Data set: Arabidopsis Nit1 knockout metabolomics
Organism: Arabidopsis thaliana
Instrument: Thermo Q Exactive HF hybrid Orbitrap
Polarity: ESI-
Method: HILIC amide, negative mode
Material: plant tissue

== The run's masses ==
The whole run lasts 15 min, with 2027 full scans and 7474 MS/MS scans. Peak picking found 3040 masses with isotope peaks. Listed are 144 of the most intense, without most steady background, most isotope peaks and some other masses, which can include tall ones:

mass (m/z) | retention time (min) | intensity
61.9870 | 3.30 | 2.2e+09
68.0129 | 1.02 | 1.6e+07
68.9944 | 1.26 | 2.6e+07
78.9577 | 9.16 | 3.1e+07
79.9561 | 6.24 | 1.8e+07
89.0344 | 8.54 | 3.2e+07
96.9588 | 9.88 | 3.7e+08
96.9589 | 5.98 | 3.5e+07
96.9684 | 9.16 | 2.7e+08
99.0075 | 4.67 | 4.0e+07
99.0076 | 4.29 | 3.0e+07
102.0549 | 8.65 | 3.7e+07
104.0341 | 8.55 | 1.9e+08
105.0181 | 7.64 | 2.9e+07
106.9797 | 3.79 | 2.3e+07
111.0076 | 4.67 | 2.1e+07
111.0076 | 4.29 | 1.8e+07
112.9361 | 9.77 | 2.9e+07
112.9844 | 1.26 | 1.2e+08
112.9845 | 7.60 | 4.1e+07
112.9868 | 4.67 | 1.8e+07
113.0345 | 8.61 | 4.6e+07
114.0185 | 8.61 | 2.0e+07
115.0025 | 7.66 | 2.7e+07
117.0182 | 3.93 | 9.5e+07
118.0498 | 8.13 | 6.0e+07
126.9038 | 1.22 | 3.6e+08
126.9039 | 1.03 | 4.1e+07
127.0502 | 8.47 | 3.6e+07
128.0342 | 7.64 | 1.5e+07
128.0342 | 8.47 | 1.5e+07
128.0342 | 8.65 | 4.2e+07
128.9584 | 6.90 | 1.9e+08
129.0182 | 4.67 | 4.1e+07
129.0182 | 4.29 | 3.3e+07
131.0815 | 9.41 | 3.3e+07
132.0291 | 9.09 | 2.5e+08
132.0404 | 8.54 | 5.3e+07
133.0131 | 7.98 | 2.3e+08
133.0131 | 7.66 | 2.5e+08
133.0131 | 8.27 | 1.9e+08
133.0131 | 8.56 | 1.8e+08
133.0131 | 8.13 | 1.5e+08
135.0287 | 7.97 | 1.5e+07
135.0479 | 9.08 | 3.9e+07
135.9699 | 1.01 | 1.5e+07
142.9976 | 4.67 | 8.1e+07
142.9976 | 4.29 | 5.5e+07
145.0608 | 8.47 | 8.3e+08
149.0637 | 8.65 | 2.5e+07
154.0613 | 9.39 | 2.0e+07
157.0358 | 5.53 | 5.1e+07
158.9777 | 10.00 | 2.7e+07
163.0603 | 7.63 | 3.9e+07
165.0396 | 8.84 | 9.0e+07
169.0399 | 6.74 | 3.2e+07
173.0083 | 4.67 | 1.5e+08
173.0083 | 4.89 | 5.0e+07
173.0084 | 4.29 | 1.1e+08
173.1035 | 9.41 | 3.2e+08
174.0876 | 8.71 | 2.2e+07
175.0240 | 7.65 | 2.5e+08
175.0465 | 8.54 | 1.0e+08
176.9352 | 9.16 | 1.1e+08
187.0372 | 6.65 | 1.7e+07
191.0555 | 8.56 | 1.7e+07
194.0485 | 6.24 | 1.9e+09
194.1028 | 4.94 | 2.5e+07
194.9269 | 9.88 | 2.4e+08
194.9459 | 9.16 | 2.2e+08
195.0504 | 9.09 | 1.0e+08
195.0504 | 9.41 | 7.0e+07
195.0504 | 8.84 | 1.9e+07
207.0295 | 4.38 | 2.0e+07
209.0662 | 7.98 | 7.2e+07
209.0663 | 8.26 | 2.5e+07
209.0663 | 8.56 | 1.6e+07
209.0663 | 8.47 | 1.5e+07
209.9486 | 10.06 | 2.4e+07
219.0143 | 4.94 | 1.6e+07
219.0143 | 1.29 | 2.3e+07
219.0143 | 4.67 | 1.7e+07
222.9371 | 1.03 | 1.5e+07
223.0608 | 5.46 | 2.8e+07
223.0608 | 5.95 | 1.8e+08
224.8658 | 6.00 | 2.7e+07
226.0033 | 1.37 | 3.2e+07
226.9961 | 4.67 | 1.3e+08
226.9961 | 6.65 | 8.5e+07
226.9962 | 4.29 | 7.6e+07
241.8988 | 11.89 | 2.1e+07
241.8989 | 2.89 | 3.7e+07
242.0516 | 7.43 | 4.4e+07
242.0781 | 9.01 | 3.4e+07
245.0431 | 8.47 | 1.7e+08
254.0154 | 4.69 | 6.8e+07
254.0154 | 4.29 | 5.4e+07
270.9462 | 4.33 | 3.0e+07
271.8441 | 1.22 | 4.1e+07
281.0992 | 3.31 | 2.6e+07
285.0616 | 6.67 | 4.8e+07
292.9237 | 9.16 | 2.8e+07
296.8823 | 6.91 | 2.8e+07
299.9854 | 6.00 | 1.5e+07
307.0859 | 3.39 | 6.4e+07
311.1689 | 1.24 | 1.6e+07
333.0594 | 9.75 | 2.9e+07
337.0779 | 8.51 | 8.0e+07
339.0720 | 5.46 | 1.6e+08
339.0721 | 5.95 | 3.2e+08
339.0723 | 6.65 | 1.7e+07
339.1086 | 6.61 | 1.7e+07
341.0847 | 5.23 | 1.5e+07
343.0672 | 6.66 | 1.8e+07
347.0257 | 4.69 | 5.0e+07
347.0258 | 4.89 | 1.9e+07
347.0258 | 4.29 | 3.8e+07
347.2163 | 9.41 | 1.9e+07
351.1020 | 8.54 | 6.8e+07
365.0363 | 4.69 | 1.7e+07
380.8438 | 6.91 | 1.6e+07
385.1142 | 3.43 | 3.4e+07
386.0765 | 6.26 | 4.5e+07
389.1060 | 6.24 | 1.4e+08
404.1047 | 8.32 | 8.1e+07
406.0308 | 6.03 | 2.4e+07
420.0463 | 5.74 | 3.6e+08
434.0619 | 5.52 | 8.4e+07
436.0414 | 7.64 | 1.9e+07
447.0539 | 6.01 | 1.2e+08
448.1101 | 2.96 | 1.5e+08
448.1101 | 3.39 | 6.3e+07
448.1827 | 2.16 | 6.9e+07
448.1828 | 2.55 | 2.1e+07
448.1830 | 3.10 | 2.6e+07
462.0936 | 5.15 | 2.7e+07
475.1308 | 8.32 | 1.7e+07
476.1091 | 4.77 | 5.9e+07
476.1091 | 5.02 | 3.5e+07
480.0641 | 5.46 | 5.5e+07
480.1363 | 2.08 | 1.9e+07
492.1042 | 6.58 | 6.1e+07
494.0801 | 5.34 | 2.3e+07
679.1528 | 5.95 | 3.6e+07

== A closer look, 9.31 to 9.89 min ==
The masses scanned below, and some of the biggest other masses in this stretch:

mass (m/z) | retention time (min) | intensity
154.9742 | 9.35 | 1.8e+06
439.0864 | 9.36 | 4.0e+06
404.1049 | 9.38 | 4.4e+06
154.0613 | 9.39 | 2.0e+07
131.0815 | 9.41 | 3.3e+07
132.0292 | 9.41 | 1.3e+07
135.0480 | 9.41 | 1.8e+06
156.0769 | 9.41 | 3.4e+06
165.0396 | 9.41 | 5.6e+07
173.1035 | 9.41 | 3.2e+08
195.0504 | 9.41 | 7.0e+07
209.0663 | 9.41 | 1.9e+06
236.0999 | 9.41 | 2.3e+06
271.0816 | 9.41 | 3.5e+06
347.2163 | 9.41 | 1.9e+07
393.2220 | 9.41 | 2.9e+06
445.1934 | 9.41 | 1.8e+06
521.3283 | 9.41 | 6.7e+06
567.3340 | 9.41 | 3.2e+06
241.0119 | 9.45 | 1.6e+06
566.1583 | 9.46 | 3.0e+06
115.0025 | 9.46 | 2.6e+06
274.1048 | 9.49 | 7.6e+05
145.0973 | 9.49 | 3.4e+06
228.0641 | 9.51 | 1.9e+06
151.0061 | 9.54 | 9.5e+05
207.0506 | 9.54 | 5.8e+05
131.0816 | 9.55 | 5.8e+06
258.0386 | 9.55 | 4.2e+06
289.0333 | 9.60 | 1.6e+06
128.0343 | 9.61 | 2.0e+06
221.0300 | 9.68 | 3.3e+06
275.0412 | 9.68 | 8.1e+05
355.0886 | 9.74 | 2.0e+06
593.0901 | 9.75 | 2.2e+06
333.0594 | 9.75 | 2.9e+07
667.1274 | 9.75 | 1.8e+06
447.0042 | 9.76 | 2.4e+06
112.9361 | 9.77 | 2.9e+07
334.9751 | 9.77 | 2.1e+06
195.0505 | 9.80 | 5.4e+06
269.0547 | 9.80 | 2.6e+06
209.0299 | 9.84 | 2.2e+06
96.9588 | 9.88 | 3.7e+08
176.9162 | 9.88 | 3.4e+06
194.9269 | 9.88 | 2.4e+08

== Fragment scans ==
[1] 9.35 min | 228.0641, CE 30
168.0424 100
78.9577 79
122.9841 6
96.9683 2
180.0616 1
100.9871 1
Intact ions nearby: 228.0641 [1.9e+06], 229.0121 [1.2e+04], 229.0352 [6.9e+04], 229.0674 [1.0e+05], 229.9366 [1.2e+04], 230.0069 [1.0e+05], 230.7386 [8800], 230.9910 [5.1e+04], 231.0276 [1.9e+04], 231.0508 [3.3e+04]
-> Likely Phosphocholine, C[N+](C)(C)CCOP(=O)([O-])O (C5H14NO4P, [M+HCOO]-).
Peak assignments: 78.9577 O3P- metaphosphate; 122.9841 C2H4O4P- (loss of C4H11NO2); 168.0424 C4H11NO4P- from *[N+](C)(C)CCOP(=O)([O-])O
Possible structures (probability): 88% Phosphocholine, C[N+](C)(C)CCOP(=O)([O-])O as [M+HCOO]-; 3% Demanyl phosphate, CN(C)CCOP(=O)(O)O as [M+CH3COO]-; 9% something else

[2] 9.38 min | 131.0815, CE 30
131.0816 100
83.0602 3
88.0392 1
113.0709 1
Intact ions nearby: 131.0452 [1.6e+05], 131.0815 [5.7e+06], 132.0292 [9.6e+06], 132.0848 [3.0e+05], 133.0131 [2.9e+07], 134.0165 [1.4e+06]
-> Ion formula C5H11N2O2-; adduct and structure open. Class: Carboxylic acids and derivatives.
Peak assignments: 83.0602 C4H7N2- (loss of CH4O2); 88.0392 C3H6NO2- (loss of C2H5N); 113.0709 C5H9N2O- (loss of H2O); 131.0816 C5H11N2O2- (precursor)

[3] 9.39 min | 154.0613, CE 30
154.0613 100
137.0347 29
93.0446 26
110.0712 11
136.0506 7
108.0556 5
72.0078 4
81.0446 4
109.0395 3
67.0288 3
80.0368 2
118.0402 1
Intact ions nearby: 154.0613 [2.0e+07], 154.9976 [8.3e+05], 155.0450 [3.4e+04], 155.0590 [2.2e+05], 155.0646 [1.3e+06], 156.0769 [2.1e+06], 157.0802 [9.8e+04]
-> Neutral formula C6H9N3O2 ([M-H]-); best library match histidine, SMILES NC(Cc1c[nH]cn1)C(=O)O. Isomers are not excluded. (Carboxylic acids and derivatives).
Peak assignments: 67.0288 C3H3N2- (loss of C3H5NO2); 72.0078 C2H2NO2- (loss of C4H6N2); 81.0446 C4H5N2- from *Cc1c[nH]cn1; 93.0446 C5H5N2- (loss of CH3NO2); 108.0556 C5H6N3- (loss of CH2O2); 109.0395 C5H5N2O- (loss of CH3NO); 110.0712 C5H8N3- (loss of CO2); 118.0402 C6H4N3- (loss of 2 H2O); 136.0506 C6H6N3O- (loss of H2O); 137.0347 C6H5N2O2- (loss of NH3); 154.0613 C6H8N3O2- (precursor)

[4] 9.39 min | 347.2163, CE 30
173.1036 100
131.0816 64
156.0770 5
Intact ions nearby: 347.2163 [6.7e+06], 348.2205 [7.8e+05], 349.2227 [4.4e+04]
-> Ion formula C12H27N8O4-; adduct and structure open. Class: Carboxylic acids and derivatives.
Peak assignments: 131.0816 C5H11N2O2-; 156.0770 C6H10N3O2- (loss of C6H17N5O2); 173.1036 C6H13N4O2- (loss of C6H14N4O2)

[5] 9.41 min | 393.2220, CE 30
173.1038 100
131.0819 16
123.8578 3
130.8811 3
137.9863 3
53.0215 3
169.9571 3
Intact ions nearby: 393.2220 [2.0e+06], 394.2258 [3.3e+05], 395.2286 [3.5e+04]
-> Ion formula C13H29N8O6-; adduct and structure open. Another ion of the same compound would help confirm this.
Peak assignments: 131.0819 C5H11N2O2-; 173.1038 C6H13N4O2-

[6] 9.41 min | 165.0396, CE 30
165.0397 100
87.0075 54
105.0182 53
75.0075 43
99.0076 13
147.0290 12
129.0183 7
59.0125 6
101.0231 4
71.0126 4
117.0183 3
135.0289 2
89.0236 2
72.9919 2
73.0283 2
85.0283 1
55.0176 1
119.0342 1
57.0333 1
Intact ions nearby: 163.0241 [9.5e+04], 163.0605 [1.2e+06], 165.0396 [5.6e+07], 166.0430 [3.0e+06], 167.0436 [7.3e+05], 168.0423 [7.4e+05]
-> Ion formula C5H9O6-; adduct and structure open. Class: Organooxygen compounds.
Peak assignments: 59.0125 C2H3O2- (loss of C3H6O4); 71.0126 C3H3O2- (loss of C2H6O4); 75.0075 C2H3O3- (loss of C3H6O3); 87.0075 C3H3O3- (loss of C2H6O3); 89.0236 C3H5O3- (loss of C2H4O3); 99.0076 C4H3O3-; 101.0231 C4H5O3- (loss of CH2O2 + H2O); 105.0182 C3H5O4- (loss of C2H4O2); 117.0183 C4H5O4- (loss of CH4O2); 129.0183 C5H5O4- (loss of 2 H2O); 135.0289 C4H7O5- (loss of CH2O); 147.0290 C5H7O5- (loss of H2O); 165.0397 C5H9O6- (precursor)

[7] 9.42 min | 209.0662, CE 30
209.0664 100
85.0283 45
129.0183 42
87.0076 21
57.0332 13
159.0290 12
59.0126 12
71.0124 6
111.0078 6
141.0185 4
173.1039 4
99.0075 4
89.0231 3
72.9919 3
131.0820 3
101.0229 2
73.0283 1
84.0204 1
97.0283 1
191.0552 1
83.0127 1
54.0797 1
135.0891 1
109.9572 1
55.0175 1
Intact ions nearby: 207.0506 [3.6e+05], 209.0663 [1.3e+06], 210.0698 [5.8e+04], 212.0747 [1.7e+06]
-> Ion formula C7H13O7-; adduct and structure open.
Peak assignments: 57.0332 C3H5O- (loss of C4H8O6); 59.0126 C2H3O2- (loss of C5H10O5); 71.0124 C3H3O2- (loss of C4H10O5); 72.9919 C2HO3- (loss of C5H12O4); 85.0283 C4H5O2- (loss of C3H8O5); 87.0076 C3H3O3- (loss of C4H10O4); 89.0231 C3H5O3- (loss of C4H8O4); 99.0075 C4H3O3-; 111.0078 C5H3O3-; 129.0183 C5H5O4-; 141.0185 C6H5O4-; 159.0290 C6H7O5-; 209.0664 C7H13O7- (precursor)

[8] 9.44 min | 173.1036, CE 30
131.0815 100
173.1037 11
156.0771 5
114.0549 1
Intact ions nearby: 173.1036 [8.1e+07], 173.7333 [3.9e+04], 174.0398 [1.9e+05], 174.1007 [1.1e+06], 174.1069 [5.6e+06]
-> [M-H]- of C6H14N4O2: Arginine, NC(N)=NCCCC(N)C(=O)O. Class: Carboxylic acids and derivatives.
Peak assignments: 131.0815 C5H11N2O2- (loss of CH2N2); 156.0771 C6H10N3O2- (loss of NH3); 173.1037 C6H13N4O2- (precursor)
Possible structures for C6H14N4O2 [M-H]- (probability): 92% Arginine, NC(N)=NCCCC(N)C(=O)O; 8% something else

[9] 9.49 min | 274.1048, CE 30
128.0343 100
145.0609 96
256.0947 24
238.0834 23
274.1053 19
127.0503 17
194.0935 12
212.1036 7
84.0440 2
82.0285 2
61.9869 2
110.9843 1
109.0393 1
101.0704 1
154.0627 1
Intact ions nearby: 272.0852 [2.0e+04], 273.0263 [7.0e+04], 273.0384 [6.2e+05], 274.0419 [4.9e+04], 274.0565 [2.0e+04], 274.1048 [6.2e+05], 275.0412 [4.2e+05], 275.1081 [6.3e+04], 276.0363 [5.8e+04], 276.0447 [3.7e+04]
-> Ion formula C10H16N3O6-; adduct and structure open. Class: Carboxylic acids and derivatives.
Peak assignments: 127.0503 C5H7N2O2- (loss of C5H9NO4); 128.0343 C5H6NO3- (loss of C5H10N2O3); 145.0609 C5H9N2O3- (loss of C5H7NO3); 194.0935 C9H12N3O2- (loss of CH4O4); 212.1036 C9H14N3O3- (loss of CH2O3); 238.0834 C10H12N3O4- (loss of 2 H2O)

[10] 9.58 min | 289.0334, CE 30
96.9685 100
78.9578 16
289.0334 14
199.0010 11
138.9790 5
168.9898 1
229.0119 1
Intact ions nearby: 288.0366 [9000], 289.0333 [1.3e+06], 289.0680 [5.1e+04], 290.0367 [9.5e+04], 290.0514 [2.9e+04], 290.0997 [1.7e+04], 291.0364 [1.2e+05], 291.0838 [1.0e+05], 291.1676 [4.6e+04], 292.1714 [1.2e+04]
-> C7H14O10P-; most likely C7H15O10P as [M-H]-. No structure assigned. Class: Organooxygen compounds.
Peak assignments: 78.9578 O3P-; 96.9685 H2O4P- (loss of C7H12O6); 138.9790 C2H4O5P- (loss of C5H10O5); 199.0010 C4H8O7P- (loss of C3H6O3); 289.0334 C7H14O10P- (precursor)
Possible structures for C7H15O10P [M-H]- (probability): 11% O=CC(O)C(O)C(O)C(O)C(O)COP(=O)(O)O; 6% O=P(O)(O)OCC1OC(O)(CO)C(O)C(O)C1O; 83% something else

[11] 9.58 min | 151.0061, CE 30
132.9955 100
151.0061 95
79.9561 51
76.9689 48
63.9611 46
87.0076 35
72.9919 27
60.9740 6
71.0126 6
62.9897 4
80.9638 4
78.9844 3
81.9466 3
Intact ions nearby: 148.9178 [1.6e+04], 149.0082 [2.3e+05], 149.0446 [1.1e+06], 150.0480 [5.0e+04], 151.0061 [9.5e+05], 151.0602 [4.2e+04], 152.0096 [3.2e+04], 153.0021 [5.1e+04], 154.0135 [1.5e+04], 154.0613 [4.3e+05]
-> Ion formula probably C4H7O4S-.
Peak assignments: 60.9740 CHOS- (loss of C3H6O3); 62.9897 CH3OS- (loss of C3H4O3); 71.0126 C3H3O2- (loss of CH4O2S); 72.9919 C2HO3- (loss of C2H6OS); 76.9689 CHO2S- (loss of C3H6O2); 80.9638 HO3S- (loss of C4H6O); 87.0076 C3H3O3- (loss of CH4OS); 132.9955 C4H5O3S- (loss of H2O); 151.0061 C4H7O4S- (precursor)

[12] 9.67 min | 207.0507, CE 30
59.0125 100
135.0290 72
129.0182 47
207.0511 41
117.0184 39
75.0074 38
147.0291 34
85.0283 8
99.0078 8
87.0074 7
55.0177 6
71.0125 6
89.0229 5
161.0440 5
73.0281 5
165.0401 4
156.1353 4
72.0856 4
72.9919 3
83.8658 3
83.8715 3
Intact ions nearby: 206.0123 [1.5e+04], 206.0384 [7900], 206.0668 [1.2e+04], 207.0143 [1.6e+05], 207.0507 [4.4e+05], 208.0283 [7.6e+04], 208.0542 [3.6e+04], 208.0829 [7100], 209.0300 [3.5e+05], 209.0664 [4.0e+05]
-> Ion formula C7H11O7-; adduct and structure open.
Peak assignments: 55.0177 C3H3O- (loss of C4H8O6); 59.0125 C2H3O2- (loss of C5H8O5); 71.0125 C3H3O2- (loss of C4H8O5); 73.0281 C3H5O2- (loss of C4H6O5); 75.0074 C2H3O3- (loss of C5H8O4); 85.0283 C4H5O2- (loss of C3H6O5); 87.0074 C3H3O3- (loss of C4H8O4); 89.0229 C3H5O3- (loss of C4H6O4); 99.0078 C4H3O3- (loss of C3H8O4); 117.0184 C4H5O4- (loss of C3H6O3); 129.0182 C5H5O4- (loss of C2H6O3); 135.0290 C4H7O5- (loss of C3H4O2); 147.0291 C5H7O5- (loss of C2H4O2); 161.0440 C6H9O5- (loss of CH2O2); 165.0401 C5H9O6- (loss of C2H2O); 207.0511 C7H11O7- (precursor)

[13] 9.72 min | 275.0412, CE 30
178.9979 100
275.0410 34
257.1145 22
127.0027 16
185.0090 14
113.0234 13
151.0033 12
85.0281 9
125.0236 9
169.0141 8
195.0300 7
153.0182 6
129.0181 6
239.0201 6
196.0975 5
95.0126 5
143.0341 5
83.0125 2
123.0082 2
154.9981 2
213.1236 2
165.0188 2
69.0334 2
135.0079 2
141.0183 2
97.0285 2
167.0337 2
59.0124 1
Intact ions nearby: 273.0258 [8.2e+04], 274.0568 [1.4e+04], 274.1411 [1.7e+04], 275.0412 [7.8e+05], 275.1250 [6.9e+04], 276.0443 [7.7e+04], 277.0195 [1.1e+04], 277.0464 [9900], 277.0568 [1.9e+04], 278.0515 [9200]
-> Formula candidates: C10H11O9- 0.69; C11H7N4O5- 0.23. If right, neutral C10H12O9, [M-H]-. If C10H11O9-: assigned ions: 195.0300 C9H7O5-, 185.0090 C7H5O6-, 169.0141 C7H5O5-, 153.0182 C7H5O4-, 143.0341 C6H7O4-, 129.0181 C5H5O4-, 127.0027 C5H3O4-, 125.0236 C6H5O3-, 113.0234 C5H5O3-, 95.0126 C5H3O2-, 85.0281 C4H5O2-.

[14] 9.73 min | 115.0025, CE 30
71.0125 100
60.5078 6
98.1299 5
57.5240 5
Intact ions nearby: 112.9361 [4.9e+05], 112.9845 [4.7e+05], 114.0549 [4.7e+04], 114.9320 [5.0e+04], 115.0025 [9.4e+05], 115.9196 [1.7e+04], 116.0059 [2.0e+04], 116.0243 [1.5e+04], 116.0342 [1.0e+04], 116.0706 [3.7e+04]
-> C4H3O4-; most likely C4H4O4 as [M-H]-. No structure assigned. This scan alone may not settle the call.
Peak assignments: 71.0125 C3H3O2- (loss of CO2)
Possible structures for C4H4O4 [M-H]- (probability): 28% Fumaric acid, O=C(O)C=CC(=O)O; 3% 3-hydroxy-4-oxobut-2-enoic acid, O=CC(O)=CC(=O)O; 69% something else

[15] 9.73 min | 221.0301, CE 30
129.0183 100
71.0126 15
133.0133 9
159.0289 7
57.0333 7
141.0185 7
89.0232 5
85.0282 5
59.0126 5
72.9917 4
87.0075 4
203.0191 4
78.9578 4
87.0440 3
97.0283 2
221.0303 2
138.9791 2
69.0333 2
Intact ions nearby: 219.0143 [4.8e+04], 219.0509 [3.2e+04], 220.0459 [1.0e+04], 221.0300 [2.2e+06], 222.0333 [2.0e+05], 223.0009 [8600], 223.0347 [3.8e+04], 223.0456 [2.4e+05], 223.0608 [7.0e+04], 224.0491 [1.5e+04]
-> C7H9O8-; most likely C7H10O8 as [M-H]-. No structure assigned.
Peak assignments: 57.0333 C3H5O- (loss of C4H4O7); 59.0126 C2H3O2- (loss of C5H6O6); 71.0126 C3H3O2- (loss of C4H6O6); 72.9917 C2HO3- (loss of C5H8O5); 85.0282 C4H5O2- (loss of C3H4O6); 89.0232 C3H5O3- (loss of C4H4O5); 129.0183 C5H5O4- (loss of C2H4O4); 133.0133 C4H5O5- (loss of C3H4O3); 141.0185 C6H5O4- (loss of CH4O4); 159.0289 C6H7O5- (loss of CH2O3); 221.0303 C7H9O8- (precursor)
Possible structures for C7H10O8 [M-H]- (probability): 10% 2,3,4-trihydroxy-6-oxoheptanedioic acid, O=C(O)C(=O)CC(O)C(O)C(O)C(=O)O; 9% 2,4-dihydroxybutane-1,2,4-tricarboxylic acid, O=C(O)CC(O)(CC(O)C(=O)O)C(=O)O (in silico); 6% 2-(2,3-dihydroxypropanoyl)-2-hydroxybutanedioic acid, O=C(O)CC(O)(C(=O)O)C(=O)C(O)CO; 5% 3-Deoxy-lyxo-heptulosaric acid, O=C(O)C1OC(O)(C(=O)O)CC(O)C1O; 70% something else

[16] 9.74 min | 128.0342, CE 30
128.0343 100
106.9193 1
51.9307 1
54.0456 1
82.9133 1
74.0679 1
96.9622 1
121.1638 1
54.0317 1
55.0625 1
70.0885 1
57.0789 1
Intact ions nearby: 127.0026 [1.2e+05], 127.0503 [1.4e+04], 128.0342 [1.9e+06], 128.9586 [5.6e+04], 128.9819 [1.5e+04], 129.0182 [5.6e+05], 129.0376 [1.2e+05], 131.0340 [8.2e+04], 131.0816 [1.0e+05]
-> Ion formula probably C5H6NO3-. This scan alone may not settle the call.

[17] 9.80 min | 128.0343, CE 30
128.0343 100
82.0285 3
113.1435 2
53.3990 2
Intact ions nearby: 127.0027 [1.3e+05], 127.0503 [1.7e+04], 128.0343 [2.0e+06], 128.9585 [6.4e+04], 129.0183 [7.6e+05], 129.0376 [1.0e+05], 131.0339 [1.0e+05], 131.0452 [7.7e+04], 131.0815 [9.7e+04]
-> Ion formula probably C5H6NO3-. This scan alone may not settle the call.

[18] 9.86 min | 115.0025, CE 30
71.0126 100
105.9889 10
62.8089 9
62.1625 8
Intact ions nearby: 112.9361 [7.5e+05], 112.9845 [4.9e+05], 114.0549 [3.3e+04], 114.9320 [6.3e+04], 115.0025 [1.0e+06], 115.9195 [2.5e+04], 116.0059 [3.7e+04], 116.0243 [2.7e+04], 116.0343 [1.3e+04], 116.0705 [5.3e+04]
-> C4H3O4-; most likely C4H4O4 as [M-H]-. No structure assigned. This scan alone may not settle the call.
Peak assignments: 71.0126 C3H3O2- (loss of CO2)
Possible structures for C4H4O4 [M-H]- (probability): 30% Fumaric acid, O=C(O)C=CC(=O)O; 70% something else

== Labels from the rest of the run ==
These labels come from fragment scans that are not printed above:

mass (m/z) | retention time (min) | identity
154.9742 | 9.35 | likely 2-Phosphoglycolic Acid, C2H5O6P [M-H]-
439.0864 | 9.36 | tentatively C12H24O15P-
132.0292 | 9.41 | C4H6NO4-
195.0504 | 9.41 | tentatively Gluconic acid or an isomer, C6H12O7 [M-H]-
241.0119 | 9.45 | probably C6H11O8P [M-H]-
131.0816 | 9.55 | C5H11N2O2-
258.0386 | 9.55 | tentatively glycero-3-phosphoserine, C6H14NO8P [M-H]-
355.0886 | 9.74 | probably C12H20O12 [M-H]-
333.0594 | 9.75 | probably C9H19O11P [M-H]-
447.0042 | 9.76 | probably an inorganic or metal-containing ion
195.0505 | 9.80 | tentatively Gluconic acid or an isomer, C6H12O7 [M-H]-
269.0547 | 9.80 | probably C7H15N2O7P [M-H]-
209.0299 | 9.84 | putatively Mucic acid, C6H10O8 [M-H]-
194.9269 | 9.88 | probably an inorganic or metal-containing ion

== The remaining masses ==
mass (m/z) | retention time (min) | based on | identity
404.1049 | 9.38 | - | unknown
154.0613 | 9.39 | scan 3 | putatively histidine, C6H9N3O2 [M-H]-
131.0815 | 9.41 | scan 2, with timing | C5H11N2O2-, probably an in-source fragment of the molecule that gives 173.1035 (Arginine)
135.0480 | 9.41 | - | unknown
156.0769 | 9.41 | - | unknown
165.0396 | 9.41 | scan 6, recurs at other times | C5H9O6- (perhaps background, or a peak's tail)
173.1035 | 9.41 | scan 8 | Arginine, C6H14N4O2 [M-H]-
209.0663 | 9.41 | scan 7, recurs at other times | C7H13O7- (perhaps background, or a peak's tail)
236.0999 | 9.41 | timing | probably [M+NO3]- of the molecule that gives 173.1035 (Arginine)
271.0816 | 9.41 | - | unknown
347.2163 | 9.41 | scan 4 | C12H27N8O4-
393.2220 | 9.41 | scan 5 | probably C13H29N8O6-
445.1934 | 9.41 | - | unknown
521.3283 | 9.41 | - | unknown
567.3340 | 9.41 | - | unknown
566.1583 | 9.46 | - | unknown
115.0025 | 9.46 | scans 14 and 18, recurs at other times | probably C4H4O4 [M-H]- (perhaps background, or a peak's tail)
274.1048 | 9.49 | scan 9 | C10H16N3O6-
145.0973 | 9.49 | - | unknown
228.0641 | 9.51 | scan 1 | likely Phosphocholine, C5H14NO4P [M+HCOO]-
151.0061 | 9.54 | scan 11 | tentatively C4H7O4S-
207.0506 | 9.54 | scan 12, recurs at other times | C7H11O7- (perhaps background, or a peak's tail)
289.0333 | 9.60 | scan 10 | probably C7H15O10P [M-H]-
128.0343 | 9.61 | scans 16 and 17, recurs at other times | tentatively C5H6NO3- (perhaps background, or a peak's tail)
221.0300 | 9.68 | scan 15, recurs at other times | probably C7H10O8 [M-H]- (perhaps background, or a peak's tail)
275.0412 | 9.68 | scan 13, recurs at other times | unknown (perhaps background, or a peak's tail)
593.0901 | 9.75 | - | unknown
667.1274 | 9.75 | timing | probably [2M-H]- of the molecule that gives 333.0594 (C9H19O11P)
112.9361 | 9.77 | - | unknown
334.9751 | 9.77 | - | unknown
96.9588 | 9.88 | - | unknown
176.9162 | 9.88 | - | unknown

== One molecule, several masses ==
- At 9.41 min, 3 masses probably come from one molecule, Arginine (C6H14N4O2): 173.1035 [M-H]-, 236.0999 [M+NO3]- and 131.0815 fragment.
- At 9.75 min, 2 masses probably come from one molecule, C9H19O11P: 333.0594 [M-H]- and 667.1274 [2M-H]-.